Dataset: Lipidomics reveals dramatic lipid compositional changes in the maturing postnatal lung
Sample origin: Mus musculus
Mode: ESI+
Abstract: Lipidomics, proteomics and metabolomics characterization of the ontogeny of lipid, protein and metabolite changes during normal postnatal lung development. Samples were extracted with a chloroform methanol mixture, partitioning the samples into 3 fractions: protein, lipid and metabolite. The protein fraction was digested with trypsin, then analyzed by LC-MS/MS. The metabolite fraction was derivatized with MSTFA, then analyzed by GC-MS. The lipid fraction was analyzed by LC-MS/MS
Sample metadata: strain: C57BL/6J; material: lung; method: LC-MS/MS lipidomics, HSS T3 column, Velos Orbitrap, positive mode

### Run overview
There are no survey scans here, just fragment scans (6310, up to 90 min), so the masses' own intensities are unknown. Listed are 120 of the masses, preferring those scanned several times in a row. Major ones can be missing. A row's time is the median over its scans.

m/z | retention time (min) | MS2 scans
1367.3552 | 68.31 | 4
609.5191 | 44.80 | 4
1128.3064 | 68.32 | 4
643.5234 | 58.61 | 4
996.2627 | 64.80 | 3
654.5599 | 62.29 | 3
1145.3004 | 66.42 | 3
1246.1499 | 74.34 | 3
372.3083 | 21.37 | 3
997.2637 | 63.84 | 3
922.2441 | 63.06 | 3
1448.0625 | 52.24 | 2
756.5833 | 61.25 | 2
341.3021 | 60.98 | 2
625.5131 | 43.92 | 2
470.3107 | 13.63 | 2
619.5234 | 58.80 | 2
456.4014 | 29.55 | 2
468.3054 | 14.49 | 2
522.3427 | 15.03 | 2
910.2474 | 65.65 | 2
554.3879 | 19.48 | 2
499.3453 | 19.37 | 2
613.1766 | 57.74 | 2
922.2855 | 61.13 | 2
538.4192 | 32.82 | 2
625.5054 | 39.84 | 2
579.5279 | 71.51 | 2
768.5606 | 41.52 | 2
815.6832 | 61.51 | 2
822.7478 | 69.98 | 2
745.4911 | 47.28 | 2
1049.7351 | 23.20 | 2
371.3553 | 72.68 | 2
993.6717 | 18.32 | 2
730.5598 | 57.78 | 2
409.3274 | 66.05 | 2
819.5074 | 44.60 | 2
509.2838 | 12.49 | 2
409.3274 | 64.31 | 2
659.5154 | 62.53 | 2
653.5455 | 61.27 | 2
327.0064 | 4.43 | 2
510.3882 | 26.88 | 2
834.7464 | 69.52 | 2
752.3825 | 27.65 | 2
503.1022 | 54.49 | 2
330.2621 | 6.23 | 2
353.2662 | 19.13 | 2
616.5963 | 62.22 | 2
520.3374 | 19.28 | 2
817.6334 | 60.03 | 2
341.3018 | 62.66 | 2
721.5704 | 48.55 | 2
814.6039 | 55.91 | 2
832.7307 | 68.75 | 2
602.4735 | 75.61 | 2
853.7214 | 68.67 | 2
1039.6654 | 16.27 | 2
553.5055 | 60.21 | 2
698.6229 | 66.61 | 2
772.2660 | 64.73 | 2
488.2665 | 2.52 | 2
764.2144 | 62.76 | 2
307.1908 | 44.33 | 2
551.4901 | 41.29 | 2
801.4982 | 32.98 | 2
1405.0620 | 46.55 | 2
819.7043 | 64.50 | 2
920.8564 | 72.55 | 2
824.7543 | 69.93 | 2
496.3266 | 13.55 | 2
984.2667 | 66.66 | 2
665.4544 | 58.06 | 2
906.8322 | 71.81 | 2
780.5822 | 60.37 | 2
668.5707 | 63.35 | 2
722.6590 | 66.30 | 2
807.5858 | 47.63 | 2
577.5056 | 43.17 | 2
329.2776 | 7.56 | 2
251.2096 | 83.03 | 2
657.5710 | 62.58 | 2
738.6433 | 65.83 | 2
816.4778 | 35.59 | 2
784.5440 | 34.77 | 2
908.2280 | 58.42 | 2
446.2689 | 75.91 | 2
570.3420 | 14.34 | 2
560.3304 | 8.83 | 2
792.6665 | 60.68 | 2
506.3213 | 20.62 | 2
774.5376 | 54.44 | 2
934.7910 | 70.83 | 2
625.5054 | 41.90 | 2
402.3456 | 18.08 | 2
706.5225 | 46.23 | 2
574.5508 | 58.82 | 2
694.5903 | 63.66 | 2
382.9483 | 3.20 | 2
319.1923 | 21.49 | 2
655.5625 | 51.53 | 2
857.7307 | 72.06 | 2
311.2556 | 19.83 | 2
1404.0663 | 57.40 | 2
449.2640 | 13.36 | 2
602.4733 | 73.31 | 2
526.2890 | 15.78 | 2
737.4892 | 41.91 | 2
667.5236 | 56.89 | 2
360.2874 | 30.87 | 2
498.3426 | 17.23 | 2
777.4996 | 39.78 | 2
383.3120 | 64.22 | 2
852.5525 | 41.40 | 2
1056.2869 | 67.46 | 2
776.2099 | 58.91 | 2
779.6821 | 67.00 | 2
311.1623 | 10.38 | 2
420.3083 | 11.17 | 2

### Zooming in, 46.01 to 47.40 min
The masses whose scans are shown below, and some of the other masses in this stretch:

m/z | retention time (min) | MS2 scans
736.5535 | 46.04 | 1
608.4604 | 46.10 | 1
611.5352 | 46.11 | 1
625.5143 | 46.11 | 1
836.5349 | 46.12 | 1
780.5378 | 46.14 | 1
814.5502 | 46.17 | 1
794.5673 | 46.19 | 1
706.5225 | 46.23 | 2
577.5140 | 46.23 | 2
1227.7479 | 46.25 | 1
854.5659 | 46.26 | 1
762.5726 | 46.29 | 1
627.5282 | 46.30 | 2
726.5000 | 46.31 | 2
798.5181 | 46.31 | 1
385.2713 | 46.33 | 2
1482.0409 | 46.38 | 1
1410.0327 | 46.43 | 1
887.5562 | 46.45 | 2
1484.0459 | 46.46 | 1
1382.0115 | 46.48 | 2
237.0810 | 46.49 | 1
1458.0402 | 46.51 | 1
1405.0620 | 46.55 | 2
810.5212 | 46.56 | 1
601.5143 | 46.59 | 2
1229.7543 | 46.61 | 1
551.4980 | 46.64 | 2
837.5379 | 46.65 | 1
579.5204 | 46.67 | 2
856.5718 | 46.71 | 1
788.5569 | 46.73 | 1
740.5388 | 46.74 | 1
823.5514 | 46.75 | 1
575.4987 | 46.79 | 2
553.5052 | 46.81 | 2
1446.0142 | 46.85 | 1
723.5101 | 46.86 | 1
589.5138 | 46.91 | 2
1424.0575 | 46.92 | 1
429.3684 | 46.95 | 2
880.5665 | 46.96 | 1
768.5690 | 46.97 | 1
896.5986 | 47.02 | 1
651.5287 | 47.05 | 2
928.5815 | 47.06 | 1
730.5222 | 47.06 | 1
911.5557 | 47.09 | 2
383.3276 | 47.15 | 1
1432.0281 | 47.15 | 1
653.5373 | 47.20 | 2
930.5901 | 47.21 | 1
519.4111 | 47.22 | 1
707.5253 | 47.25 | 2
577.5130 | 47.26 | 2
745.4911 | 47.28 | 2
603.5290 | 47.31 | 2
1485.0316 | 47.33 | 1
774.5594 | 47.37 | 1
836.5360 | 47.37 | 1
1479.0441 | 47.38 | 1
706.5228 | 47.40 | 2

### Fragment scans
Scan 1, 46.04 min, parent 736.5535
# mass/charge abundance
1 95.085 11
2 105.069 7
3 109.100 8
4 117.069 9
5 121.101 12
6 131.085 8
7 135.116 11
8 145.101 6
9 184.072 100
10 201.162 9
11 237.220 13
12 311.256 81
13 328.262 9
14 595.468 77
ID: Small ions: 145.101 C11H13+, 135.116 C10H15+, 131.085 C10H11+, 121.101 C9H13+, 117.069 C9H9+, 109.100 C8H13+, 105.069 C8H9+, 95.085 C7H11+. No confident formula. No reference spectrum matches.

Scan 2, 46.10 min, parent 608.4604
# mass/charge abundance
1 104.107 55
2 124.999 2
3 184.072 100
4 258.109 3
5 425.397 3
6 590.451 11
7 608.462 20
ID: Fragments are those of a lysophosphatidylcholine. Mass fits LPC 24:0, C32H66NO7P, as [M+H]+.
Peaks: m/z 104.107 C5H14NO+; m/z 184.072 C5H15NO4P+; m/z 590.451 C32H65NO6P+ (H2O lost); m/z 608.462 C32H67NO7P+ precursor

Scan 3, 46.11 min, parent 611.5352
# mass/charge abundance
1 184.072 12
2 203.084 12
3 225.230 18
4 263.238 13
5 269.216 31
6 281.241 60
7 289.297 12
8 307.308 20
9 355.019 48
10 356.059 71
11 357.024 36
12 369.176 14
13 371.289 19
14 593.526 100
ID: Neutral losses: H2O to 593.526. No confident formula. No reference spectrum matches.

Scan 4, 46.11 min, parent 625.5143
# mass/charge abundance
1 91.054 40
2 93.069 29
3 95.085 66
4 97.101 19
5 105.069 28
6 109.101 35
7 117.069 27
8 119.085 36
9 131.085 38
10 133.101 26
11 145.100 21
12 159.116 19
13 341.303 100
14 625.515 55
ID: Likely formula C41H70O5 ([M+H-H2O]+, ion C41H69O4+). Likely class: Glycerolipids.
Peaks: m/z 91.054 C7H7+; m/z 93.069 C7H9+; m/z 95.085 C7H11+; m/z 97.101 C7H13+; m/z 105.069 C8H9+; m/z 109.101 C8H13+; m/z 117.069 C9H9+; m/z 119.085 C9H11+; m/z 131.085 C10H11+; m/z 133.101 C10H13+; m/z 145.100 C11H13+; m/z 159.116 C12H15+; m/z 341.303 C21H41O3+; m/z 625.515 C41H69O4+ precursor

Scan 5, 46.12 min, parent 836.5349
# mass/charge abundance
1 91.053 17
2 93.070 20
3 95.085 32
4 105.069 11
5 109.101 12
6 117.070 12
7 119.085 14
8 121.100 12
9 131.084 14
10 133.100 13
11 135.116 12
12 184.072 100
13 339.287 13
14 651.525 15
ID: Small ions: 135.116 C10H15+, 133.100 C10H13+, 131.084 C10H11+, 121.100 C9H13+, 119.085 C9H11+, 117.070 C9H9+, 109.101 C8H13+, 105.069 C8H9+, 95.085 C7H11+, 93.070 C7H9+, 91.053 C7H7+. No confident formula. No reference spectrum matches.

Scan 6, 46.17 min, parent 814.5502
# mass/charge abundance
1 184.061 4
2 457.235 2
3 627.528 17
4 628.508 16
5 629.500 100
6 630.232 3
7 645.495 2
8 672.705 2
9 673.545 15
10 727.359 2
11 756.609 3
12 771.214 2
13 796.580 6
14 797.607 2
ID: Best ion formula, uncertain: C42H82NNaO10P+.
Peaks: m/z 627.528 C39H72NaO4+; m/z 628.508 C34H71NNaO7+

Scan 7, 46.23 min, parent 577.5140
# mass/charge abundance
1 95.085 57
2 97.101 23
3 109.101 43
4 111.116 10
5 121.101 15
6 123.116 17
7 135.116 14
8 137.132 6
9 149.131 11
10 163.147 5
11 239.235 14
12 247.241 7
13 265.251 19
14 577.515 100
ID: Ion formula C37H69O4+; adduct and structure open. Likely class: Glycerolipids.
Peaks: m/z 95.085 C7H11+; m/z 97.101 C7H13+; m/z 109.101 C8H13+; m/z 111.116 C8H15+; m/z 121.101 C9H13+; m/z 123.116 C9H15+; m/z 135.116 C10H15+; m/z 137.132 C10H17+; m/z 149.131 C11H17+; m/z 163.147 C12H19+; m/z 239.235 C16H31O+; m/z 247.241 C18H31+; m/z 265.251 C18H33O+; m/z 577.515 C37H69O4+ precursor

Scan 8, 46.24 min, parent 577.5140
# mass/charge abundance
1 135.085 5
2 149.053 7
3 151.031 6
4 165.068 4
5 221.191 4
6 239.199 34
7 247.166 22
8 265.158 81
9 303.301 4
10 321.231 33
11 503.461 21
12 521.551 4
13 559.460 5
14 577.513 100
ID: Best ion formula, uncertain: C37H69O4+.

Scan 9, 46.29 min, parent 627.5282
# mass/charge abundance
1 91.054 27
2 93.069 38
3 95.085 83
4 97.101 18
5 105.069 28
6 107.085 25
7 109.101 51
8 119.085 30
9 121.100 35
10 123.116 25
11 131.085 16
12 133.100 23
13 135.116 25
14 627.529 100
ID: Likely formula C41H72O5 ([M+H-H2O]+, ion C41H71O4+). Likely class: Glycerolipids.
Peaks: m/z 91.054 C7H7+; m/z 93.069 C7H9+; m/z 95.085 C7H11+; m/z 97.101 C7H13+; m/z 105.069 C8H9+; m/z 107.085 C8H11+; m/z 109.101 C8H13+; m/z 119.085 C9H11+; m/z 121.100 C9H13+; m/z 123.116 C9H15+; m/z 131.085 C10H11+; m/z 133.100 C10H13+; m/z 135.116 C10H15+; m/z 627.529 C41H71O4+ precursor

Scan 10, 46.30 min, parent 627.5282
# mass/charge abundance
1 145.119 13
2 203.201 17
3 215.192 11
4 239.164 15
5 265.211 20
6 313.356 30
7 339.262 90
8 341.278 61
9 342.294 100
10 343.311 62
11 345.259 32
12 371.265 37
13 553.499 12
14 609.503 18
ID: Ion formula C41H71O4+; adduct and structure open. This scan alone may not settle the call. Some main peaks are unassigned, so the spectrum may be mixed.

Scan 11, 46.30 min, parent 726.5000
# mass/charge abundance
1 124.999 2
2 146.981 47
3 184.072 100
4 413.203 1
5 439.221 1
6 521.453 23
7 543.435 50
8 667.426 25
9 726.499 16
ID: Best ion formula, uncertain: C38H74NNaO8P+. Likely class: Glycerophospholipids. This scan alone may not settle the call.
Peaks: m/z 146.981 C2H5NaO4P+; m/z 667.426 C35H65NaO8P+ (C3H9N lost); m/z 726.499 C38H74NNaO8P+ precursor

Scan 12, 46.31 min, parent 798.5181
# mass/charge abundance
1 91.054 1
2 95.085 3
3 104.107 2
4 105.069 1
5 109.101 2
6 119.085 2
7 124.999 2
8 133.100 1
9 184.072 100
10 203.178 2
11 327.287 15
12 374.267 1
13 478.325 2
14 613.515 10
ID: Likely formula C43H76NO10P ([M+H]+, ion C43H77NO10P+). Likely class: Glycerophospholipids.
Peaks: m/z 184.072 C5H15NO4P+; m/z 327.287 C20H39O3+; m/z 613.515 C40H69O4+
Ranked candidates for C43H76NO10P [M+H]+: CCCCCCCCCCCCCCC(=O)OCC(COP(=O)([O-])OCC[N+](C)(C)C)OC(=O)CCCC=CCC1C=CC(=O)C1C=CC(O)CCCCC: 15%; CCCCCCCCCCCCCCC(=O)OC(COC(=O)CCCC=CCC1C=CC(=O)C1C=CC(O)CCCCC)COP(=O)([O-])OCC[N+](C)(C)C: 7%; none of these: 78%

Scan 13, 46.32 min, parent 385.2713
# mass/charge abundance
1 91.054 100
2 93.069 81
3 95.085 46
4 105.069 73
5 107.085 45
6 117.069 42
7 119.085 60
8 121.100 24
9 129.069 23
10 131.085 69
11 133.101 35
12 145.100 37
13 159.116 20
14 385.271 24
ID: Ion formula C25H37O3+; adduct and structure open.
Peaks: m/z 91.054 C7H7+; m/z 93.069 C7H9+; m/z 95.085 C7H11+; m/z 105.069 C8H9+; m/z 107.085 C8H11+; m/z 117.069 C9H9+; m/z 119.085 C9H11+; m/z 121.100 C9H13+; m/z 129.069 C10H9+; m/z 131.085 C10H11+; m/z 133.101 C10H13+; m/z 145.100 C11H13+; m/z 159.116 C12H15+; m/z 385.271 C25H37O3+ precursor

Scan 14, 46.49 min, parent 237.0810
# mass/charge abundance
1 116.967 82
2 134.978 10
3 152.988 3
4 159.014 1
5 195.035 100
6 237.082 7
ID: Likely inorganic or metal-containing ion.

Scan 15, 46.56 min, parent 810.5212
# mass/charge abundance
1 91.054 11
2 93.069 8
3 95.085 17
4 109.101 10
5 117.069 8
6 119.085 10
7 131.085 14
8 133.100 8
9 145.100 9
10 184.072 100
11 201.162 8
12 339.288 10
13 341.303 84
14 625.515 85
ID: [M+H]+ of PS 38:5, C44H76NO10P (rule-based lipid annotation).
Peaks: m/z 91.054 C7H7+; m/z 93.069 C7H9+; m/z 95.085 C7H11+; m/z 109.101 C8H13+; m/z 117.069 C9H9+; m/z 119.085 C9H11+; m/z 131.085 C10H11+; m/z 133.100 C10H13+; m/z 145.100 C11H13+; m/z 201.162 C15H21+; m/z 339.288 C21H39O3+; m/z 341.303 C21H41O3+

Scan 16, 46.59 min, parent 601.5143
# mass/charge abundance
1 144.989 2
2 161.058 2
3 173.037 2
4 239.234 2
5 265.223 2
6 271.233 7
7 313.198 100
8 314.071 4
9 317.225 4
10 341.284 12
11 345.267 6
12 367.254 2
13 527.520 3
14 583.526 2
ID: Best ion formula, uncertain: C39H69O4+. Some main peaks are unassigned, so the spectrum may be mixed.

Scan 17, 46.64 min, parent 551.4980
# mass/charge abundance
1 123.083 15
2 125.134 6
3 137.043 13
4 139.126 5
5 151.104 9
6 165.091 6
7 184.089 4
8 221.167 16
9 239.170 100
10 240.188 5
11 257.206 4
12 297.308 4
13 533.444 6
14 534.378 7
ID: Ion formula C35H67O4+; adduct and structure open. This scan alone may not settle the call.

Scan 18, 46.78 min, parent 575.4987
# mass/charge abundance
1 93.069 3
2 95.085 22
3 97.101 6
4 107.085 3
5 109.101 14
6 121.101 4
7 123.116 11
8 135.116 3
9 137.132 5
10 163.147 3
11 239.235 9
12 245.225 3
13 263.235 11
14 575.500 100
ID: Ion formula C37H67O4+; adduct and structure open. Likely class: Glycerolipids.
Peaks: m/z 93.069 C7H9+; m/z 95.085 C7H11+; m/z 97.101 C7H13+; m/z 107.085 C8H11+; m/z 109.101 C8H13+; m/z 121.101 C9H13+; m/z 123.116 C9H15+; m/z 135.116 C10H15+; m/z 137.132 C10H17+; m/z 163.147 C12H19+; m/z 239.235 C16H31O+; m/z 245.225 C18H29+; m/z 263.235 C18H31O+; m/z 575.500 C37H67O4+ precursor

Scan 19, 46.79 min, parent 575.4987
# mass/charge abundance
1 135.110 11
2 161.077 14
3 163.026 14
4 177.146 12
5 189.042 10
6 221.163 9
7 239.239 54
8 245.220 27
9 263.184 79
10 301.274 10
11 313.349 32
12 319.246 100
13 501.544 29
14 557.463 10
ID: Ion formula C37H67O4+; adduct and structure open. This scan alone may not settle the call. Some main peaks are unassigned, so the spectrum may be mixed.

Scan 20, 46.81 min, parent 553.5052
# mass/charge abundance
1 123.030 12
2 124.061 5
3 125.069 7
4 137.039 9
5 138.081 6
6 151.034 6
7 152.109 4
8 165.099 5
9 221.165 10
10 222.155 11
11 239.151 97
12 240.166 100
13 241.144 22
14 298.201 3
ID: Best ion formula, uncertain: C35H67O4+. The selected precursor is its M+2 isotope peak.

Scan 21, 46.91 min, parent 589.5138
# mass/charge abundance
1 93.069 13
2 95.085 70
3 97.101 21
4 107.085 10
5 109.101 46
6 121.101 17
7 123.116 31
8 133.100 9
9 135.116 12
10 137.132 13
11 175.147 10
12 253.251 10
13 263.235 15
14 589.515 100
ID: Ion formula C38H69O4+; adduct and structure open. Likely class: Glycerolipids.
Peaks: m/z 93.069 C7H9+; m/z 95.085 C7H11+; m/z 97.101 C7H13+; m/z 107.085 C8H11+; m/z 109.101 C8H13+; m/z 121.101 C9H13+; m/z 123.116 C9H15+; m/z 133.100 C10H13+; m/z 135.116 C10H15+; m/z 137.132 C10H17+; m/z 175.147 C13H19+; m/z 253.251 C17H33O+; m/z 263.235 C18H31O+; m/z 589.515 C38H69O4+ precursor

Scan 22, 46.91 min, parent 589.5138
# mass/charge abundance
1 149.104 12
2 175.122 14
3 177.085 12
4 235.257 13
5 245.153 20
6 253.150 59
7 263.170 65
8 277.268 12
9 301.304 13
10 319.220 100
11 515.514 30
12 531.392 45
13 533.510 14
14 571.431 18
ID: Best ion formula, uncertain: C38H69O4+. Some main peaks are unassigned, so the spectrum may be mixed.

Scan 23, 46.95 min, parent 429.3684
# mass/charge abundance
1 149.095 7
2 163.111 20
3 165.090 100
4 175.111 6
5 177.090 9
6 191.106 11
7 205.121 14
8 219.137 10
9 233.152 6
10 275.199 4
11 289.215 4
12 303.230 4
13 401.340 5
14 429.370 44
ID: Ion formula C29H49O2+; adduct and structure open. Likely class: Prenol lipids.
Peaks: m/z 149.095 C10H13O+; m/z 163.111 C11H15O+; m/z 165.090 C10H13O2+; m/z 175.111 C12H15O+; m/z 177.090 C11H13O2+; m/z 191.106 C12H15O2+; m/z 205.121 C13H17O2+; m/z 219.137 C14H19O2+; m/z 233.152 C15H21O2+; m/z 289.215 C19H29O2+; m/z 303.230 C20H31O2+; m/z 401.340 C27H45O2+ (C2H4 lost); m/z 429.370 C29H49O2+ precursor

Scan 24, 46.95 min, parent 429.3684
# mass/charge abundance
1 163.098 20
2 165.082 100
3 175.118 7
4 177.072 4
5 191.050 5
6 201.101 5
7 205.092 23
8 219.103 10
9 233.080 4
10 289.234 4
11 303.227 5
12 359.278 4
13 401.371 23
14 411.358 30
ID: Ion formula C29H49O2+; adduct and structure open. This scan alone may not settle the call. Some main peaks are unassigned, so the spectrum may be mixed.

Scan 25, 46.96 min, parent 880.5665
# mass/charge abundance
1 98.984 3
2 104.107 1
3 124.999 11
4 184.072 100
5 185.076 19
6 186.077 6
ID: A weak lead: PC 40:7;O3, C48H82NO11P, [M+H]+.
Peaks: m/z 124.999 C2H6O4P+; m/z 184.072 C5H15NO4P+

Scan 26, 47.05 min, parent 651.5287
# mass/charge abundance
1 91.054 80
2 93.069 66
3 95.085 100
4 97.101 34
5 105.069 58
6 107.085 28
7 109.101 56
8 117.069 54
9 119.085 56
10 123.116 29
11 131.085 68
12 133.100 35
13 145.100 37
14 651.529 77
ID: Ion formula C43H71O4+; adduct and structure open. Likely class: Glycerolipids.
Peaks: m/z 91.054 C7H7+; m/z 93.069 C7H9+; m/z 95.085 C7H11+; m/z 97.101 C7H13+; m/z 105.069 C8H9+; m/z 107.085 C8H11+; m/z 109.101 C8H13+; m/z 117.069 C9H9+; m/z 119.085 C9H11+; m/z 123.116 C9H15+; m/z 131.085 C10H11+; m/z 133.100 C10H13+; m/z 145.100 C11H13+; m/z 651.529 C43H71O4+ precursor

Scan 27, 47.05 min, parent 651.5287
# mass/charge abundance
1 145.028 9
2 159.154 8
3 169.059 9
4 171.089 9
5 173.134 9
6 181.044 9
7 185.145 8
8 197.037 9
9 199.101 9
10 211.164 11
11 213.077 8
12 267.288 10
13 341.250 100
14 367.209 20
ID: Ion formula C43H71O4+; adduct and structure open. This scan alone may not settle the call.

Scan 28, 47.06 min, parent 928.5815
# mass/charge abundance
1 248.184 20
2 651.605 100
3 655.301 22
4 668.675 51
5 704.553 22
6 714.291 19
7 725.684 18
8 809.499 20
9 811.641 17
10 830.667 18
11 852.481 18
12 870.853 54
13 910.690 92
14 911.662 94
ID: Best ion formula, uncertain: C49H87NO13P+. Another ion of the same compound would help confirm this. Some main peaks are unassigned, so the spectrum may be mixed.

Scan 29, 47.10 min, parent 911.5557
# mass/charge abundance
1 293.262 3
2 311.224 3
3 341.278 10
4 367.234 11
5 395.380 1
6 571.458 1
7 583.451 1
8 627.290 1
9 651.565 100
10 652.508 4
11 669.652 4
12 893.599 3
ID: Ion formula C49H84O13P+; adduct and structure open. This scan alone may not settle the call.

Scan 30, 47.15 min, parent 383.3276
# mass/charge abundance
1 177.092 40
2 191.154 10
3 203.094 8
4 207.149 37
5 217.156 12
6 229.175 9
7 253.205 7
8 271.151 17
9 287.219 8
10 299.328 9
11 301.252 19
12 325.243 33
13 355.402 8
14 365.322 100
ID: Best ion formula, uncertain: C27H43O+. Some main peaks are unassigned, so the spectrum may be mixed.

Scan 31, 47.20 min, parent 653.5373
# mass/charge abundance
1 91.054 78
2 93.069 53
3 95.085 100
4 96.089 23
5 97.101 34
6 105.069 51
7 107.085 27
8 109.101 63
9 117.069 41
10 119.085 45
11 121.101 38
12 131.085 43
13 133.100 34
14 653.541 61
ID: Small ions: 133.100 C10H13+, 131.085 C10H11+, 121.101 C9H13+, 119.085 C9H11+, 117.069 C9H9+, 109.101 C8H13+, 107.085 C8H11+, 105.069 C8H9+, 97.101 C7H13+, 95.085 C7H11+, 93.069 C7H9+, 91.054 C7H7+. No confident formula. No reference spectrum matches.

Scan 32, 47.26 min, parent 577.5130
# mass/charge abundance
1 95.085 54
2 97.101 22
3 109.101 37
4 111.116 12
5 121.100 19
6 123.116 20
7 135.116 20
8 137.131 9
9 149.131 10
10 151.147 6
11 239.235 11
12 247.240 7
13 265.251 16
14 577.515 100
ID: Likely formula C37H70O5 ([M+H-H2O]+, ion C37H69O4+). Likely class: Glycerolipids.
Peaks: m/z 95.085 C7H11+; m/z 97.101 C7H13+; m/z 109.101 C8H13+; m/z 111.116 C8H15+; m/z 121.100 C9H13+; m/z 123.116 C9H15+; m/z 135.116 C10H15+; m/z 137.131 C10H17+; m/z 149.131 C11H17+; m/z 151.147 C11H19+; m/z 239.235 C16H31O+; m/z 247.240 C18H31+; m/z 265.251 C18H33O+; m/z 577.515 C37H69O4+ precursor

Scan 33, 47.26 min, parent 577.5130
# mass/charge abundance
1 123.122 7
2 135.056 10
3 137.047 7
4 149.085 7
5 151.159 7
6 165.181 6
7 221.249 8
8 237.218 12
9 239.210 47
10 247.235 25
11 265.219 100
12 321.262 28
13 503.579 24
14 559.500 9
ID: Ion formula C37H69O4+; adduct and structure open. This scan alone may not settle the call. Some main peaks are unassigned, so the spectrum may be mixed.

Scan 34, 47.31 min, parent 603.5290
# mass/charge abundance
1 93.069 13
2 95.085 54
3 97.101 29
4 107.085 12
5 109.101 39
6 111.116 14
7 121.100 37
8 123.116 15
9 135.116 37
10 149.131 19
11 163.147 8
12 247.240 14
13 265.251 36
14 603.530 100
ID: Likely formula C39H72O5 ([M+H-H2O]+, ion C39H71O4+). Likely class: Glycerolipids.
Peaks: m/z 93.069 C7H9+; m/z 95.085 C7H11+; m/z 97.101 C7H13+; m/z 107.085 C8H11+; m/z 109.101 C8H13+; m/z 111.116 C8H15+; m/z 121.100 C9H13+; m/z 123.116 C9H15+; m/z 135.116 C10H15+; m/z 149.131 C11H17+; m/z 163.147 C12H19+; m/z 247.240 C18H31+; m/z 265.251 C18H33O+; m/z 603.530 C39H71O4+ precursor

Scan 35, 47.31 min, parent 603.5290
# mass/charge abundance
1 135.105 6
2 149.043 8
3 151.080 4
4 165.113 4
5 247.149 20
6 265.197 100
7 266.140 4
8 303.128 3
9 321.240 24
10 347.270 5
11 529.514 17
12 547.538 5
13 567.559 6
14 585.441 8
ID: Best ion formula, uncertain: C39H71O4+.

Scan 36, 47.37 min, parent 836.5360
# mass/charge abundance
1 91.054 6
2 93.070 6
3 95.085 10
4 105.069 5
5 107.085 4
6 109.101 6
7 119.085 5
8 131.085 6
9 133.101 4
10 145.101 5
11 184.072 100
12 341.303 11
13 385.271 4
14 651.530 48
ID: Level 3: PS 40:6 | C46H78NO10P | [M+H]+. Sum composition; the individual chains are not resolved.
Peaks: m/z 91.054 C7H7+; m/z 93.070 C7H9+; m/z 95.085 C7H11+; m/z 105.069 C8H9+; m/z 107.085 C8H11+; m/z 109.101 C8H13+; m/z 119.085 C9H11+; m/z 131.085 C10H11+; m/z 133.101 C10H13+; m/z 145.101 C11H13+; m/z 341.303 C21H41O3+

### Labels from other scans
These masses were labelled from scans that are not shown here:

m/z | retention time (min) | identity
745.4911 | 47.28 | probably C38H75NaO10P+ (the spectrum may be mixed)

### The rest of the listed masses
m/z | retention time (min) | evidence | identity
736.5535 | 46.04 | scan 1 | not assigned
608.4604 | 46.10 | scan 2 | LPC 24:0, C32H66NO7P [M+H]+
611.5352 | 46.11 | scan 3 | not assigned
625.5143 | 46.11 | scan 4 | probably C41H70O5 [M+H-H2O]+
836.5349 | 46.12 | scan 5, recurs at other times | not assigned (perhaps background, or a peak's tail)
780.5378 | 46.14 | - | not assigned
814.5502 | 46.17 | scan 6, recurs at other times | tentatively C42H82NNaO10P+ (perhaps background, or a peak's tail)
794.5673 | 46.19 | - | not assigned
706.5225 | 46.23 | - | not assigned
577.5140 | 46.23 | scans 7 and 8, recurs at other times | C37H69O4+ (perhaps background, or a peak's tail)
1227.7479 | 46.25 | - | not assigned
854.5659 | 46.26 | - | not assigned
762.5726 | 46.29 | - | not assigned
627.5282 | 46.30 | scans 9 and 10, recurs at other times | probably C41H72O5 [M+H-H2O]+ (perhaps background, or a peak's tail)
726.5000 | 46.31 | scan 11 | tentatively C38H74NNaO8P+
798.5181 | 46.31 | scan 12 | probably C43H76NO10P [M+H]+
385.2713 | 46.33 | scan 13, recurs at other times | C25H37O3+ (perhaps background, or a peak's tail)
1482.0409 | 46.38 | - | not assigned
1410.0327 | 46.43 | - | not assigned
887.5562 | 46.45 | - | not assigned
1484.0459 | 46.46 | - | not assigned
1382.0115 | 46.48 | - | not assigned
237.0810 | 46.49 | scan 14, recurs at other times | probably an inorganic or metal-containing ion (perhaps background, or a peak's tail)
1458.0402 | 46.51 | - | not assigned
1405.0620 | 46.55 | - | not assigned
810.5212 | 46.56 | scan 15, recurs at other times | PS 38:5, C44H76NO10P [M+H]+ (perhaps background, or a peak's tail)
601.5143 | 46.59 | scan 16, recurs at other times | tentatively C39H69O4+ (the spectrum may be mixed) (perhaps background, or a peak's tail)
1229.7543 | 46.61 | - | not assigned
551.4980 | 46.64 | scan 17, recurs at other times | probably C35H67O4+ (perhaps background, or a peak's tail)
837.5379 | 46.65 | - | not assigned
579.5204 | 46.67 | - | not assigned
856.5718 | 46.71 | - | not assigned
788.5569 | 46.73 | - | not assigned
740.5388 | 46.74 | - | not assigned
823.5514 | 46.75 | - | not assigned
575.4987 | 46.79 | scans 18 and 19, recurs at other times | C37H67O4+ (perhaps background, or a peak's tail)
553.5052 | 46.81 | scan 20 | perhaps an isotope peak of C35H67O4+
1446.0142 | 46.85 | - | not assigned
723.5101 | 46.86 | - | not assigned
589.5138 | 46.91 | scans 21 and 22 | C38H69O4+
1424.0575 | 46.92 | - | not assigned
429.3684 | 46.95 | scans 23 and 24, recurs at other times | C29H49O2+ (perhaps background, or a peak's tail)
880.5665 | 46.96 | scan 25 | tentatively PC 40:7;O3, C48H82NO11P [M+H]+
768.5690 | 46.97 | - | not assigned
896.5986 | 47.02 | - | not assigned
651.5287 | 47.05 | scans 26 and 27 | C43H71O4+
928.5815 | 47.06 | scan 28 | tentatively C49H87NO13P+ (the spectrum may be mixed)
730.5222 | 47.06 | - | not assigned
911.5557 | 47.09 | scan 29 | probably C49H84O13P+
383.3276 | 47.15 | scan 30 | tentatively C27H43O+ (the spectrum may be mixed)
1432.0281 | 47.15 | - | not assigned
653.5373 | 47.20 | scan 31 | not assigned
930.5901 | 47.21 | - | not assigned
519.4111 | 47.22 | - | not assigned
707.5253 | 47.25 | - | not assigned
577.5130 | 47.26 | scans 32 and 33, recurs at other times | probably C37H70O5 [M+H-H2O]+ (perhaps background, or a peak's tail)
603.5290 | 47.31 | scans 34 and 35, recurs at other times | probably C39H72O5 [M+H-H2O]+ (perhaps background, or a peak's tail)
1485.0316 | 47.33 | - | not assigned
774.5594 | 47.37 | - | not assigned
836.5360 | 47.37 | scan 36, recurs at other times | PS 40:6, C46H78NO10P [M+H]+ (perhaps background, or a peak's tail)
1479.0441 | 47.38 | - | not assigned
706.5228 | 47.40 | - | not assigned